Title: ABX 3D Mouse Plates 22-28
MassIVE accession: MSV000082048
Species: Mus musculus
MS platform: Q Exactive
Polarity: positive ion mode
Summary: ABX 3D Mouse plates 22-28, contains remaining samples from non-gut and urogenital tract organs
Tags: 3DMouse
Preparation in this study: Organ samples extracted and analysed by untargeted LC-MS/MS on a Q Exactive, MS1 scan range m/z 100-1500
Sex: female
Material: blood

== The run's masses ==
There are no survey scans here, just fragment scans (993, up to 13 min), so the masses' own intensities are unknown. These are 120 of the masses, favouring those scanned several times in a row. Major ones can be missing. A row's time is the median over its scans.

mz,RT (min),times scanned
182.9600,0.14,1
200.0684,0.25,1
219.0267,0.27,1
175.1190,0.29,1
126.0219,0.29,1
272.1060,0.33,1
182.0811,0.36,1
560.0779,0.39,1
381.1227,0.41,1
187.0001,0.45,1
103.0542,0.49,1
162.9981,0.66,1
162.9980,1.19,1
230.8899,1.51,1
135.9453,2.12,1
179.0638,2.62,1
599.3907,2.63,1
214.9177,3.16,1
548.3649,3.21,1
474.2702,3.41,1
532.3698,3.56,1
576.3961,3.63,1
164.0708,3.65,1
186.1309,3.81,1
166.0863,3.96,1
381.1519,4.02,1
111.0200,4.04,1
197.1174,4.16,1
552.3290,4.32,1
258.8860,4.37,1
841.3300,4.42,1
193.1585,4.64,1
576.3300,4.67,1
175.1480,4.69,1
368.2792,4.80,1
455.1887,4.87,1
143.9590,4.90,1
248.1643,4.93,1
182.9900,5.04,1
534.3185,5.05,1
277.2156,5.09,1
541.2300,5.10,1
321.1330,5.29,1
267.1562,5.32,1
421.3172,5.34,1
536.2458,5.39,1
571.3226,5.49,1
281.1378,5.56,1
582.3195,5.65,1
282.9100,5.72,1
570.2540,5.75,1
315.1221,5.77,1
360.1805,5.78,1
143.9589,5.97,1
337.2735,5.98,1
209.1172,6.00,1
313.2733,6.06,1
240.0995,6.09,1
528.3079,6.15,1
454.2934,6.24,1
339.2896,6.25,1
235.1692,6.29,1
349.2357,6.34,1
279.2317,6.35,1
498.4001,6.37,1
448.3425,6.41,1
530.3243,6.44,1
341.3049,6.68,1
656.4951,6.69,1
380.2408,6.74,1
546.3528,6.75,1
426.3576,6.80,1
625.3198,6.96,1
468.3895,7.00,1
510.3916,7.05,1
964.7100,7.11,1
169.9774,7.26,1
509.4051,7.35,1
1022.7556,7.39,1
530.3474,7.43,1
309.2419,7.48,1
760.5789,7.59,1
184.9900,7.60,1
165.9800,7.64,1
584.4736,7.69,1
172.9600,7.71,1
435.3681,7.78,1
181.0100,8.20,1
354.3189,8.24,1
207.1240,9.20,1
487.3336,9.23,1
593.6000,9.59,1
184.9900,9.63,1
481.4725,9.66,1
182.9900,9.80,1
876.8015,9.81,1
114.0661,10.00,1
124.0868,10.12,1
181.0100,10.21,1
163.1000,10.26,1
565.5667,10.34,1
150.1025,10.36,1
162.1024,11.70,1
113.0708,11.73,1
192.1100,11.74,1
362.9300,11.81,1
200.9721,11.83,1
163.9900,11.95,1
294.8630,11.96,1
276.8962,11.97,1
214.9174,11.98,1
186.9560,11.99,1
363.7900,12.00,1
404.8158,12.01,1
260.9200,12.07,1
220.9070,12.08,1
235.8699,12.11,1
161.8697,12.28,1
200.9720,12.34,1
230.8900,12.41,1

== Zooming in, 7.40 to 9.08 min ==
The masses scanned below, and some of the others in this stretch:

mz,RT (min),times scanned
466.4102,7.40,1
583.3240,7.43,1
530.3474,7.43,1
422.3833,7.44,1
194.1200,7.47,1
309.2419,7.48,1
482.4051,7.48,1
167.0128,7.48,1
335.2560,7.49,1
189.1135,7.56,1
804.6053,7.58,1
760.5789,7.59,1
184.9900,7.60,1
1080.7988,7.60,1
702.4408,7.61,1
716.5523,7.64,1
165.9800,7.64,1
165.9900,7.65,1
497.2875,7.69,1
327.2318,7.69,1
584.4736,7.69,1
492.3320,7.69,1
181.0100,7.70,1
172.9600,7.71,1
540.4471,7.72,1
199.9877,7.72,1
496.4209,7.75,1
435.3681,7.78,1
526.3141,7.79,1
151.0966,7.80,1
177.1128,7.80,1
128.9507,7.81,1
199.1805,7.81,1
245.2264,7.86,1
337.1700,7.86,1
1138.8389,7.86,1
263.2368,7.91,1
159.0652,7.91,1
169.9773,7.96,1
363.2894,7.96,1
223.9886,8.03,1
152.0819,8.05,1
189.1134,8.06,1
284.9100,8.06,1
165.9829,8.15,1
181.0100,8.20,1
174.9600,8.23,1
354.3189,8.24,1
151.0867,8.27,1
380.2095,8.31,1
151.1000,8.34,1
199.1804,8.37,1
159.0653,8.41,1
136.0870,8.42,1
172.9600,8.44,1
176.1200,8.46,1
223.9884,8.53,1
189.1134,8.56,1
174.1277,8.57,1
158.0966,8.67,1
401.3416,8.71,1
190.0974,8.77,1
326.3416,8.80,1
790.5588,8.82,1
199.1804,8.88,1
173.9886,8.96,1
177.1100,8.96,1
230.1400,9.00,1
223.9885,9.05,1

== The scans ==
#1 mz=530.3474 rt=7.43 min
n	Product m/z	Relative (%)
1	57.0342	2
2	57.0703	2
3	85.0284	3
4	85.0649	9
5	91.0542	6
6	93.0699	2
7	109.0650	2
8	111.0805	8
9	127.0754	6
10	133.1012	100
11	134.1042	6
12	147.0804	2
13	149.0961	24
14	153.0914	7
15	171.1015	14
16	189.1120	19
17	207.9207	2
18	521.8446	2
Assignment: Likely formula C31H44O6 ([M+NH4]+, ion C31H48NO6+). Confidence 0.89.
Annotated peaks: 189.1120: C9H17O4+; 171.1015: C9H15O3+; 153.0914: C9H13O2+; 149.0961: C10H13O+; 133.1012: C10H13+; 127.0754: C7H11O2+; 111.0805: C7H11O+; 91.0542: C7H7+; 85.0649: C5H9O+

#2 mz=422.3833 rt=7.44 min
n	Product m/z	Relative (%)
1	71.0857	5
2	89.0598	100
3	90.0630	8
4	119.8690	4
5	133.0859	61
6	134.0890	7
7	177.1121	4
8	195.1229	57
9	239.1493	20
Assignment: Likely formula C23H48O5 ([M+NH4]+, ion C23H52NO5+). Confidence 0.91.
Chance of each structure for C23H48O5 [M+NH4]+: 2-[2-[2-(2-pentadecoxyethoxy)ethoxy]ethoxy]ethanol, CCCCCCCCCCCCCCCOCCOCCOCCOCCO, p=48%; other, p=52%
Annotated peaks: 195.1229: C8H19O5+; 71.0857: C5H11+

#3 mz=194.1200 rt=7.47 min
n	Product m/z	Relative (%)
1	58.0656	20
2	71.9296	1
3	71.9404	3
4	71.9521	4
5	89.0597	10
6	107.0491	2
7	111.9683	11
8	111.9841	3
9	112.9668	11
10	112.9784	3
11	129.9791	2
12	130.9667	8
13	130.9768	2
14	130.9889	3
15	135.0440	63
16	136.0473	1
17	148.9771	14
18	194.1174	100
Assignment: Likely formula C11H15NO2 ([M+H]+, ion C11H16NO2+). Confidence 0.82.
Annotated peaks: 194.1174: C11H16NO2+ (precursor); 135.0440: C8H7O2+ (loss of C3H9N); 58.0656: C3H8N+

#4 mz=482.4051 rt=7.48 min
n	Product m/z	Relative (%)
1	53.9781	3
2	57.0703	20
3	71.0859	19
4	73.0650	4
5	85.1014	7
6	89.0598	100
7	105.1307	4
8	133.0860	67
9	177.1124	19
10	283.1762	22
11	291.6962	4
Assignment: Likely formula C25H52O7 ([M+NH4]+, ion C25H56NO7+). Confidence 0.98.
Annotated peaks: 283.1762: C12H27O7+; 85.1014: C6H13+; 71.0859: C5H11+; 57.0703: C4H9+

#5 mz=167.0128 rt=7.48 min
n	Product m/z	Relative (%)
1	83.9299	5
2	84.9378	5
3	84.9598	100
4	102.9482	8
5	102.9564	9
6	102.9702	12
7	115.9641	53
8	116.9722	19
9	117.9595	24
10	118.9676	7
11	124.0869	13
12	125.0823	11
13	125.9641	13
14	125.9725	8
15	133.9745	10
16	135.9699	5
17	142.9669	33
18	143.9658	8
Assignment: Likely inorganic or metal-containing ion. Confidence 0.80.

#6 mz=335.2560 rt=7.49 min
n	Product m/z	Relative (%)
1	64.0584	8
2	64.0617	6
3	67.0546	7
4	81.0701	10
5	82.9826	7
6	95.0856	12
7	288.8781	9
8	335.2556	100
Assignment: The ion is C19H36NaO3+. Another ion of the same compound would help confirm this. Confidence 0.96.
Annotated peaks: 335.2556: C19H36NaO3+ (precursor); 95.0856: C7H11+; 81.0701: C6H9+; 67.0546: C5H7+

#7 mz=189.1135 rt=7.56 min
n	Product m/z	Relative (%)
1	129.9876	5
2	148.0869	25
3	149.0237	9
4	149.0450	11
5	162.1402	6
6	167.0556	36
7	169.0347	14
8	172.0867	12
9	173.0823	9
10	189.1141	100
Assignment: Likely siloxane background ion. Confidence 0.95.

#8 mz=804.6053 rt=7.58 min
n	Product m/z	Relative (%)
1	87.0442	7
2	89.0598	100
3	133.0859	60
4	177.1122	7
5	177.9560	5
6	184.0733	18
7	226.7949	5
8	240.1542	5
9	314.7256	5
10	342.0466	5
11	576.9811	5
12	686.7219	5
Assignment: Fragments with one fitting formula: 133.0859 C6H13O3+, 89.0598 C4H9O2+, 87.0442 C4H7O2+. Possible markers: 133.0859 (polyethylene glycol unit), 89.0598 (polyethylene glycol unit).

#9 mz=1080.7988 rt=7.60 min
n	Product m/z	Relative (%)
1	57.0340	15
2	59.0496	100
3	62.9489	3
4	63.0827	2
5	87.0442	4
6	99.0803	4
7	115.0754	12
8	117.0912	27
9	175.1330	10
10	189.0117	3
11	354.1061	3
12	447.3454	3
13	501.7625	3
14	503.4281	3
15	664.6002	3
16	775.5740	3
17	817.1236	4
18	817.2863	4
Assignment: [M+NH4]+ of C54H110O19; best candidate, uncertain: CC(O)COC(C)COC(C)COC(C)COC(C)COC(C)COC(C)COC(C)COC(C)COC(C)COC(C)COC(C)COC(C)COC(C)COC(C)COC(C)COC(C)COC(C)CO. Confidence 0.56.
Chance of each structure for C54H110O19 [M+NH4]+: CC(O)COC(C)COC(C)COC(C)COC(C)COC(C)COC(C)COC(C)COC(C)COC(C)COC(C)COC(C)COC(C)COC(C)COC(C)COC(C)COC(C)COC(C)CO, p=56%; other, p=44%
Annotated peaks: 175.1330: C9H19O3+; 117.0912: C6H13O2+; 115.0754: C6H11O2+; 99.0803: C6H11O+; 87.0442: C4H7O2+; 59.0496: C3H7O+; 57.0340: C3H5O+

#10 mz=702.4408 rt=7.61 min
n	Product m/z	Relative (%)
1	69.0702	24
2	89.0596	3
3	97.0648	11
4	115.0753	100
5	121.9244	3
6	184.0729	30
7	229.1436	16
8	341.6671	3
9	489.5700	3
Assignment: Fragments with one fitting formula: 115.0753 C6H11O2+, 97.0648 C6H9O+, 69.0702 C5H9+. Formula candidates: C36H64NO12+ 0.23.

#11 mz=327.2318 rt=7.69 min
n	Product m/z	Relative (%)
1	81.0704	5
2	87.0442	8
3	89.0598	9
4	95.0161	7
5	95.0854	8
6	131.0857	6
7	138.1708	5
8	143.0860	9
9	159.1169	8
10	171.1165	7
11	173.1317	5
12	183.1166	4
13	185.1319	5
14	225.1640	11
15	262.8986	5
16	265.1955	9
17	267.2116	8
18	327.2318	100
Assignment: The ion is C22H31O2+. Confidence 0.99.
Chance of each structure: CC(C)c1ccc2c(c1)CCC1C(C)(C=CC(=O)O)CCCC21C as [M+H]+, p=22%; CC(=O)OCC1(C)C(O)CCC2(C)c3ccc(C(C)C)cc3CCC21 as [M+H-H2O]+, p=14%; CC(=O)OCC1(C)C=CCC2(C)c3ccc(C(C)C)cc3CCC12 as [M+H]+ (in silico), p=4%; CC(=O)OCC1(C)CCCC2(C)c3ccc(C(C)C)cc3C(O)CC12 as [M+H-H2O]+, p=3%; other, p=57%
Annotated peaks: 327.2318: C22H31O2+ (precursor); 267.2116: C20H27+ (loss of C2H4O2); 265.1955: C20H25+ (loss of C2H6O2); 225.1640: C17H21+; 185.1319: C14H17+; 183.1166: C14H15+; 173.1317: C13H17+; 171.1165: C13H15+; 159.1169: C12H15+; 143.0860: C11H11+; 131.0857: C10H11+; 95.0854: C7H11+; 87.0442: C4H7O2+; 81.0704: C6H9+

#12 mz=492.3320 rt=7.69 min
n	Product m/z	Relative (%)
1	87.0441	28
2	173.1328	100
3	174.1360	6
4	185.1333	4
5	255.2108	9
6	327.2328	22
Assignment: The ion is C28H46NO6+. Confidence 0.98.
Annotated peaks: 327.2328: C22H31O2+; 255.2108: C19H27+; 185.1333: C14H17+; 173.1328: C13H17+; 87.0441: C4H7O2+

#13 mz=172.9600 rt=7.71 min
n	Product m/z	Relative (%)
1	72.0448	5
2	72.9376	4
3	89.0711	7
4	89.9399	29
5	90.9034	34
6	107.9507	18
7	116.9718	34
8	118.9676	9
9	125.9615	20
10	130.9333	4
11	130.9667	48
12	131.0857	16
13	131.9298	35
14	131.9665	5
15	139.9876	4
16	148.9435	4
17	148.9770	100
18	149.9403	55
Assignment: Likely inorganic or metal-containing ion. Confidence 0.80.

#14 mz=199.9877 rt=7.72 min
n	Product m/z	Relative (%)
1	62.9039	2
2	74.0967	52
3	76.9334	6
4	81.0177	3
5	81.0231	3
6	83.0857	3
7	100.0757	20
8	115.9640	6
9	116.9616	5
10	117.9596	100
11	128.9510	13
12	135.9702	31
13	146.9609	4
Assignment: Likely inorganic or metal-containing ion. Confidence 0.80.

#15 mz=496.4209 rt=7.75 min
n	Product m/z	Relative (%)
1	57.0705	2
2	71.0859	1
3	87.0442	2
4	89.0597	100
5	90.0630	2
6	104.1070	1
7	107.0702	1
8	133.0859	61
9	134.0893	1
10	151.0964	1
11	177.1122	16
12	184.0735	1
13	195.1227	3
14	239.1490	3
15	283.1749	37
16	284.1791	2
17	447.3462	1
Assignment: Likely formula C26H54O7 ([M+NH4]+, ion C26H58NO7+). Confidence 0.92.
Annotated peaks: 283.1749: C12H27O7+

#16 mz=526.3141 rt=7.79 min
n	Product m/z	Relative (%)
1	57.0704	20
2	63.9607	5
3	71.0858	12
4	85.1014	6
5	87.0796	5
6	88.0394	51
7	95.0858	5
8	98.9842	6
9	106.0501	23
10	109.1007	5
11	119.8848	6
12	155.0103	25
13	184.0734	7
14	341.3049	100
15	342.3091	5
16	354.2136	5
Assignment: Tentatively the lipid LPS 18:0 (C24H48NO9P, [M+H]+). Confidence 0.66.
Annotated peaks: 341.3049: C21H41O3+; 184.0734: C5H15NO4P+; 155.0103: C3H8O5P+; 109.1007: C8H13+; 106.0501: C3H8NO3+; 98.9842: H4O4P+; 95.0858: C7H11+; 88.0394: C3H6NO2+; 87.0796: C5H11O+; 85.1014: C6H13+; 71.0858: C5H11+; 57.0704: C4H9+

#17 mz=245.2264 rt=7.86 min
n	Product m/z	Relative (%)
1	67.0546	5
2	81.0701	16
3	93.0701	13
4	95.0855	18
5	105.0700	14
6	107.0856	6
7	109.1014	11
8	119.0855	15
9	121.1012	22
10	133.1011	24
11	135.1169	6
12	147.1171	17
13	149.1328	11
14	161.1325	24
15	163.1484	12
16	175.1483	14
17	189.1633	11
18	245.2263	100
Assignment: The ion is C18H29+. Confidence 1.00.
Annotated peaks: 245.2263: C18H29+ (precursor); 189.1633: C14H21+ (loss of C4H8); 175.1483: C13H19+ (loss of C5H10); 163.1484: C12H19+ (loss of C6H10); 161.1325: C12H17+ (loss of C6H12); 149.1328: C11H17+ (loss of C7H12); 147.1171: C11H15+ (loss of C7H14); 135.1169: C10H15+; 133.1011: C10H13+; 121.1012: C9H13+; 119.0855: C9H11+; 109.1014: C8H13+; 107.0856: C8H11+; 105.0700: C8H9+; 95.0855: C7H11+; 93.0701: C7H9+; 81.0701: C6H9+; 67.0546: C5H7+

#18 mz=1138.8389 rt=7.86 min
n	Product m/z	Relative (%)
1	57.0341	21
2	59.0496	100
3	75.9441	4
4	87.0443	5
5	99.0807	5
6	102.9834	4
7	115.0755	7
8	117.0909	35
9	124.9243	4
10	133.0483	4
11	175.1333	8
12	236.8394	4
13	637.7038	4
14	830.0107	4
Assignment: [M+NH4]+ of C57H116O20; best candidate, uncertain: CC(O)COC(C)COC(C)COC(C)COC(C)COC(C)COC(C)COC(C)COC(C)COC(C)COC(C)COC(C)COC(C)COC(C)COC(C)COC(C)COC(C)COC(C)COC(C)CO. Confidence 0.55.
Chance of each structure for C57H116O20 [M+NH4]+: CC(O)COC(C)COC(C)COC(C)COC(C)COC(C)COC(C)COC(C)COC(C)COC(C)COC(C)COC(C)COC(C)COC(C)COC(C)COC(C)COC(C)COC(C)COC(C)CO, p=55%; other, p=45%
Annotated peaks: 175.1333: C9H19O3+; 117.0909: C6H13O2+; 115.0755: C6H11O2+; 99.0807: C6H11O+; 87.0443: C4H7O2+; 59.0496: C3H7O+; 57.0341: C3H5O+

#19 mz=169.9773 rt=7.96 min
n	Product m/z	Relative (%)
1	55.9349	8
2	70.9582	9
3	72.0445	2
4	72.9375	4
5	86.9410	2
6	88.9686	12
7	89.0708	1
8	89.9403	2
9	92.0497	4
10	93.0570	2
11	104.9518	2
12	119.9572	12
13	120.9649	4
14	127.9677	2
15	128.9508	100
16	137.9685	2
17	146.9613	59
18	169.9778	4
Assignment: Likely inorganic or metal-containing ion. Confidence 0.80.

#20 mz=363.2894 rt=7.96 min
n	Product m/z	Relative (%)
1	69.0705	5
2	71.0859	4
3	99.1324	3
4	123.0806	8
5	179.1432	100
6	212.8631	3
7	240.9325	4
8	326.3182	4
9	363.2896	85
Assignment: Likely formula C23H38O3 ([M+H]+, ion C23H39O3+). Confidence 0.84.
Chance of each structure for C23H38O3 [M+H]+: methyl 11-(3,4-dimethyl-5-pentylfuran-2-yl)undec-10-enoate, CCCCCc1oc(C=CCCCCCCCCC(=O)OC)c(C)c1C, p=53%; other, p=47%
Annotated peaks: 363.2896: C23H39O3+ (precursor); 179.1432: C12H19O+; 123.0806: C8H11O+; 71.0859: C5H11+; 69.0705: C5H9+

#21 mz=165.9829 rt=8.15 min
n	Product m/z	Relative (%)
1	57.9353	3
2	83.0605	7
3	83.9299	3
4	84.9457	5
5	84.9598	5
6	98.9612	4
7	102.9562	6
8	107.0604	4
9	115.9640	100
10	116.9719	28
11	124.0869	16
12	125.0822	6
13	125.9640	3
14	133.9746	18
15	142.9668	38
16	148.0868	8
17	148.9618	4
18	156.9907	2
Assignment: Likely inorganic or metal-containing ion. Confidence 0.80.

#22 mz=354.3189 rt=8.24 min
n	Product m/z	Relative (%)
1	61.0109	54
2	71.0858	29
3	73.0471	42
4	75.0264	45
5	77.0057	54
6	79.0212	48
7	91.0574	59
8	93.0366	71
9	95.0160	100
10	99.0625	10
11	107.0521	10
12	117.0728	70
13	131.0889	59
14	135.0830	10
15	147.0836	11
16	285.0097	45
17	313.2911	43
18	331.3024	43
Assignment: Fragments with one fitting formula: 71.0858 C5H11+.

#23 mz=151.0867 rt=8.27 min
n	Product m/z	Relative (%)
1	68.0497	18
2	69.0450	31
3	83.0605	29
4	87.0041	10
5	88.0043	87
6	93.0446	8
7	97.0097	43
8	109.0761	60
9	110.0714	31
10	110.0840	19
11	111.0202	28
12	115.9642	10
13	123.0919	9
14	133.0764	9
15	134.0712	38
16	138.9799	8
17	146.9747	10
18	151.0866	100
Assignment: Likely formula C8H10N2O ([M+H]+, ion C8H11N2O+).

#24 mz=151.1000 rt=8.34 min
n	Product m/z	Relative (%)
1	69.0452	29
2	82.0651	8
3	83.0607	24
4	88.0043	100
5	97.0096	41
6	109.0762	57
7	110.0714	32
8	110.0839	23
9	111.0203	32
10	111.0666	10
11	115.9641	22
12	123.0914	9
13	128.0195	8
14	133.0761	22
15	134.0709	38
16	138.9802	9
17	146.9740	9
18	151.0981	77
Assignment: Tentative composition C7H11N4+.

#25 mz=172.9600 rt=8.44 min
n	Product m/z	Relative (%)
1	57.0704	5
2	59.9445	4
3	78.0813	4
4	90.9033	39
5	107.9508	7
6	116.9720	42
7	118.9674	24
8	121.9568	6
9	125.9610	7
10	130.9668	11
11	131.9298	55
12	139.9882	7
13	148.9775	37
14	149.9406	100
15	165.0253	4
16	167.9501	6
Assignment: Likely inorganic or metal-containing ion. Confidence 0.80.

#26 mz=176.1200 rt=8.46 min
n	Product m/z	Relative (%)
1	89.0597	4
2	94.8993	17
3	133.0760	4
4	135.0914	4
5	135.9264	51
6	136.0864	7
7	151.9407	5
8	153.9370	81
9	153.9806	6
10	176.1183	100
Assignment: Likely inorganic or metal-containing ion. This scan alone may not settle the call. Confidence 0.78.

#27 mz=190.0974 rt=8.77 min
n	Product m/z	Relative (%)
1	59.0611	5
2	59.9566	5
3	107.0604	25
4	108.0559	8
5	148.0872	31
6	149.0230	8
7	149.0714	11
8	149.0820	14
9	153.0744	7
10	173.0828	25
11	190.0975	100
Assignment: Tentative composition C10H12N3O+. Confidence 0.50.
Annotated peaks: 190.0975: C10H12N3O+ (precursor); 149.0714: C8H9N2O+ (loss of C2H3N); 148.0872: C8H10N3+ (loss of C2H2O); 108.0559: C5H6N3+ (loss of C5H6O); 107.0604: C6H7N2+ (loss of C4H5NO); 59.0611: C2H7N2+

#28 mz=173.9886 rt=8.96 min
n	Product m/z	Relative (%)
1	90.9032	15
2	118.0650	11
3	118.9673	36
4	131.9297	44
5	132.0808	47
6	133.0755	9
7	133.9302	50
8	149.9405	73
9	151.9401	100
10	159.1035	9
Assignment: Likely inorganic or metal-containing ion. Confidence 0.80.

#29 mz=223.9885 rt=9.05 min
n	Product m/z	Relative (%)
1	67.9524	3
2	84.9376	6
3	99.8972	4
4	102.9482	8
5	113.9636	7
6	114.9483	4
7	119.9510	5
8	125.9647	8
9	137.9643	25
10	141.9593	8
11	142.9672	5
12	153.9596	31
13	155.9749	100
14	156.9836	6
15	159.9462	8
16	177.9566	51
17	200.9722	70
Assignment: Likely inorganic or metal-containing ion. Confidence 0.80.

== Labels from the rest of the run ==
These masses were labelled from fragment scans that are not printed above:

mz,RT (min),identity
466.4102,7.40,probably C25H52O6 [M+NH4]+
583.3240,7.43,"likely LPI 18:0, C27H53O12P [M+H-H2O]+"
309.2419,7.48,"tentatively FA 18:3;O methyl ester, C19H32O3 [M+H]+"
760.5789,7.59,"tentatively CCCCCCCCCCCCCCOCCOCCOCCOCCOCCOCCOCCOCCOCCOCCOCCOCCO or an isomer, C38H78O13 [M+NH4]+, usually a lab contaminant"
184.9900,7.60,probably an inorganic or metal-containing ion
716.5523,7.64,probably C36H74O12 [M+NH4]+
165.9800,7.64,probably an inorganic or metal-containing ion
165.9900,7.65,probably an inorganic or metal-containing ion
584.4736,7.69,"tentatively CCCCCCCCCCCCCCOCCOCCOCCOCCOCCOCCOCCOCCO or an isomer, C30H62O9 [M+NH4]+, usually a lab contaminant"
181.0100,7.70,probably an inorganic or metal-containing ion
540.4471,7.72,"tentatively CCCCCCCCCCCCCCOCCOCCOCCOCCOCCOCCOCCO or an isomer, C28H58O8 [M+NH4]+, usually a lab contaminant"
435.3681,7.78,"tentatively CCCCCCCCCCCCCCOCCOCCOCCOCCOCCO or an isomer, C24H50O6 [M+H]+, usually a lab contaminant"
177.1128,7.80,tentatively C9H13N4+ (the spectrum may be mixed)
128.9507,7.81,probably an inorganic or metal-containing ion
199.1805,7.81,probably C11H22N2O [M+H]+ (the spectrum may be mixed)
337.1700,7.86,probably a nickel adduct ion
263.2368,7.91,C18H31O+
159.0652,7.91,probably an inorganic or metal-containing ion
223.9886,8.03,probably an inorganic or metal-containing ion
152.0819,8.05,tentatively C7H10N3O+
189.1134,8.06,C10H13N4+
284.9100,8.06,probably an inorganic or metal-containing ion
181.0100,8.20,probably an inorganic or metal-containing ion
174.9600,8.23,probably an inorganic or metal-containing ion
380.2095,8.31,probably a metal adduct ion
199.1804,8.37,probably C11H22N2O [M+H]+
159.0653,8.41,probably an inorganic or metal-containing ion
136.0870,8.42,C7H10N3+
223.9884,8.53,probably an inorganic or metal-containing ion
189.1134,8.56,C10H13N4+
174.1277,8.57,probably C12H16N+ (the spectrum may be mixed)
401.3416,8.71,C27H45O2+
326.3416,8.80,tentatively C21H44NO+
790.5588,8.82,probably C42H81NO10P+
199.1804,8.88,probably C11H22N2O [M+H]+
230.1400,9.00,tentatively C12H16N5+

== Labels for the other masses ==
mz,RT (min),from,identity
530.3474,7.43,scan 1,probably C31H44O6 [M+NH4]+
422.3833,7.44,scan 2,probably C23H48O5 [M+NH4]+
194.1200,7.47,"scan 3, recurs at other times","probably C11H15NO2 [M+H]+ (perhaps background, or a peak's tail)"
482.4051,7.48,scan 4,probably C25H52O7 [M+NH4]+
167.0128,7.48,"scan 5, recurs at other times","probably an inorganic or metal-containing ion (perhaps background, or a peak's tail)"
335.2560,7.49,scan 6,probably C19H36NaO3+
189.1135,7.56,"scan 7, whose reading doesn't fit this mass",no label
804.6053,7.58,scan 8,no label
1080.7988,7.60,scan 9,"tentatively CC(O)COC(C)COC(C)COC(C)COC(C)COC(C)COC(C)COC(C)COC(C)COC(C)COC(C)COC(C)COC(C)COC(C)COC(C)COC(C)COC(C)COC(C)CO, C54H110O19 [M+NH4]+, usually a lab contaminant"
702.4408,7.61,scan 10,no label
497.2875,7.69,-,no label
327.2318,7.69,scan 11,C22H31O2+
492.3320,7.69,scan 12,C28H46NO6+
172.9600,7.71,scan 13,probably an inorganic or metal-containing ion
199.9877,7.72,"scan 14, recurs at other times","probably an inorganic or metal-containing ion (perhaps background, or a peak's tail)"
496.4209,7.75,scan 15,"probably C26H54O7 [M+NH4]+, in a PEG-type series, so probably a contaminant"
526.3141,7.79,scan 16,"tentatively LPS 18:0, C24H48NO9P [M+H]+"
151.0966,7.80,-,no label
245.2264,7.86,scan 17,C18H29+
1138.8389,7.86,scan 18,"tentatively CC(O)COC(C)COC(C)COC(C)COC(C)COC(C)COC(C)COC(C)COC(C)COC(C)COC(C)COC(C)COC(C)COC(C)COC(C)COC(C)COC(C)COC(C)COC(C)CO, C57H116O20 [M+NH4]+, usually a lab contaminant"
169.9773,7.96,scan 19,probably an inorganic or metal-containing ion
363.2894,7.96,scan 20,probably C23H38O3 [M+H]+
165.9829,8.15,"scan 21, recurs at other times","probably an inorganic or metal-containing ion (perhaps background, or a peak's tail)"
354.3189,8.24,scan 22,no label
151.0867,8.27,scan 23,probably C8H10N2O [M+H]+
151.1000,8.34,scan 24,tentatively C7H11N4+
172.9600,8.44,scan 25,probably an inorganic or metal-containing ion
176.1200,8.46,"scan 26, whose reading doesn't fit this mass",no label
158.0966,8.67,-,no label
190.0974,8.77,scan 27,tentatively C10H12N3O+
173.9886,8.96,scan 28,probably an inorganic or metal-containing ion
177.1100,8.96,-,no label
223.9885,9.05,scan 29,probably an inorganic or metal-containing ion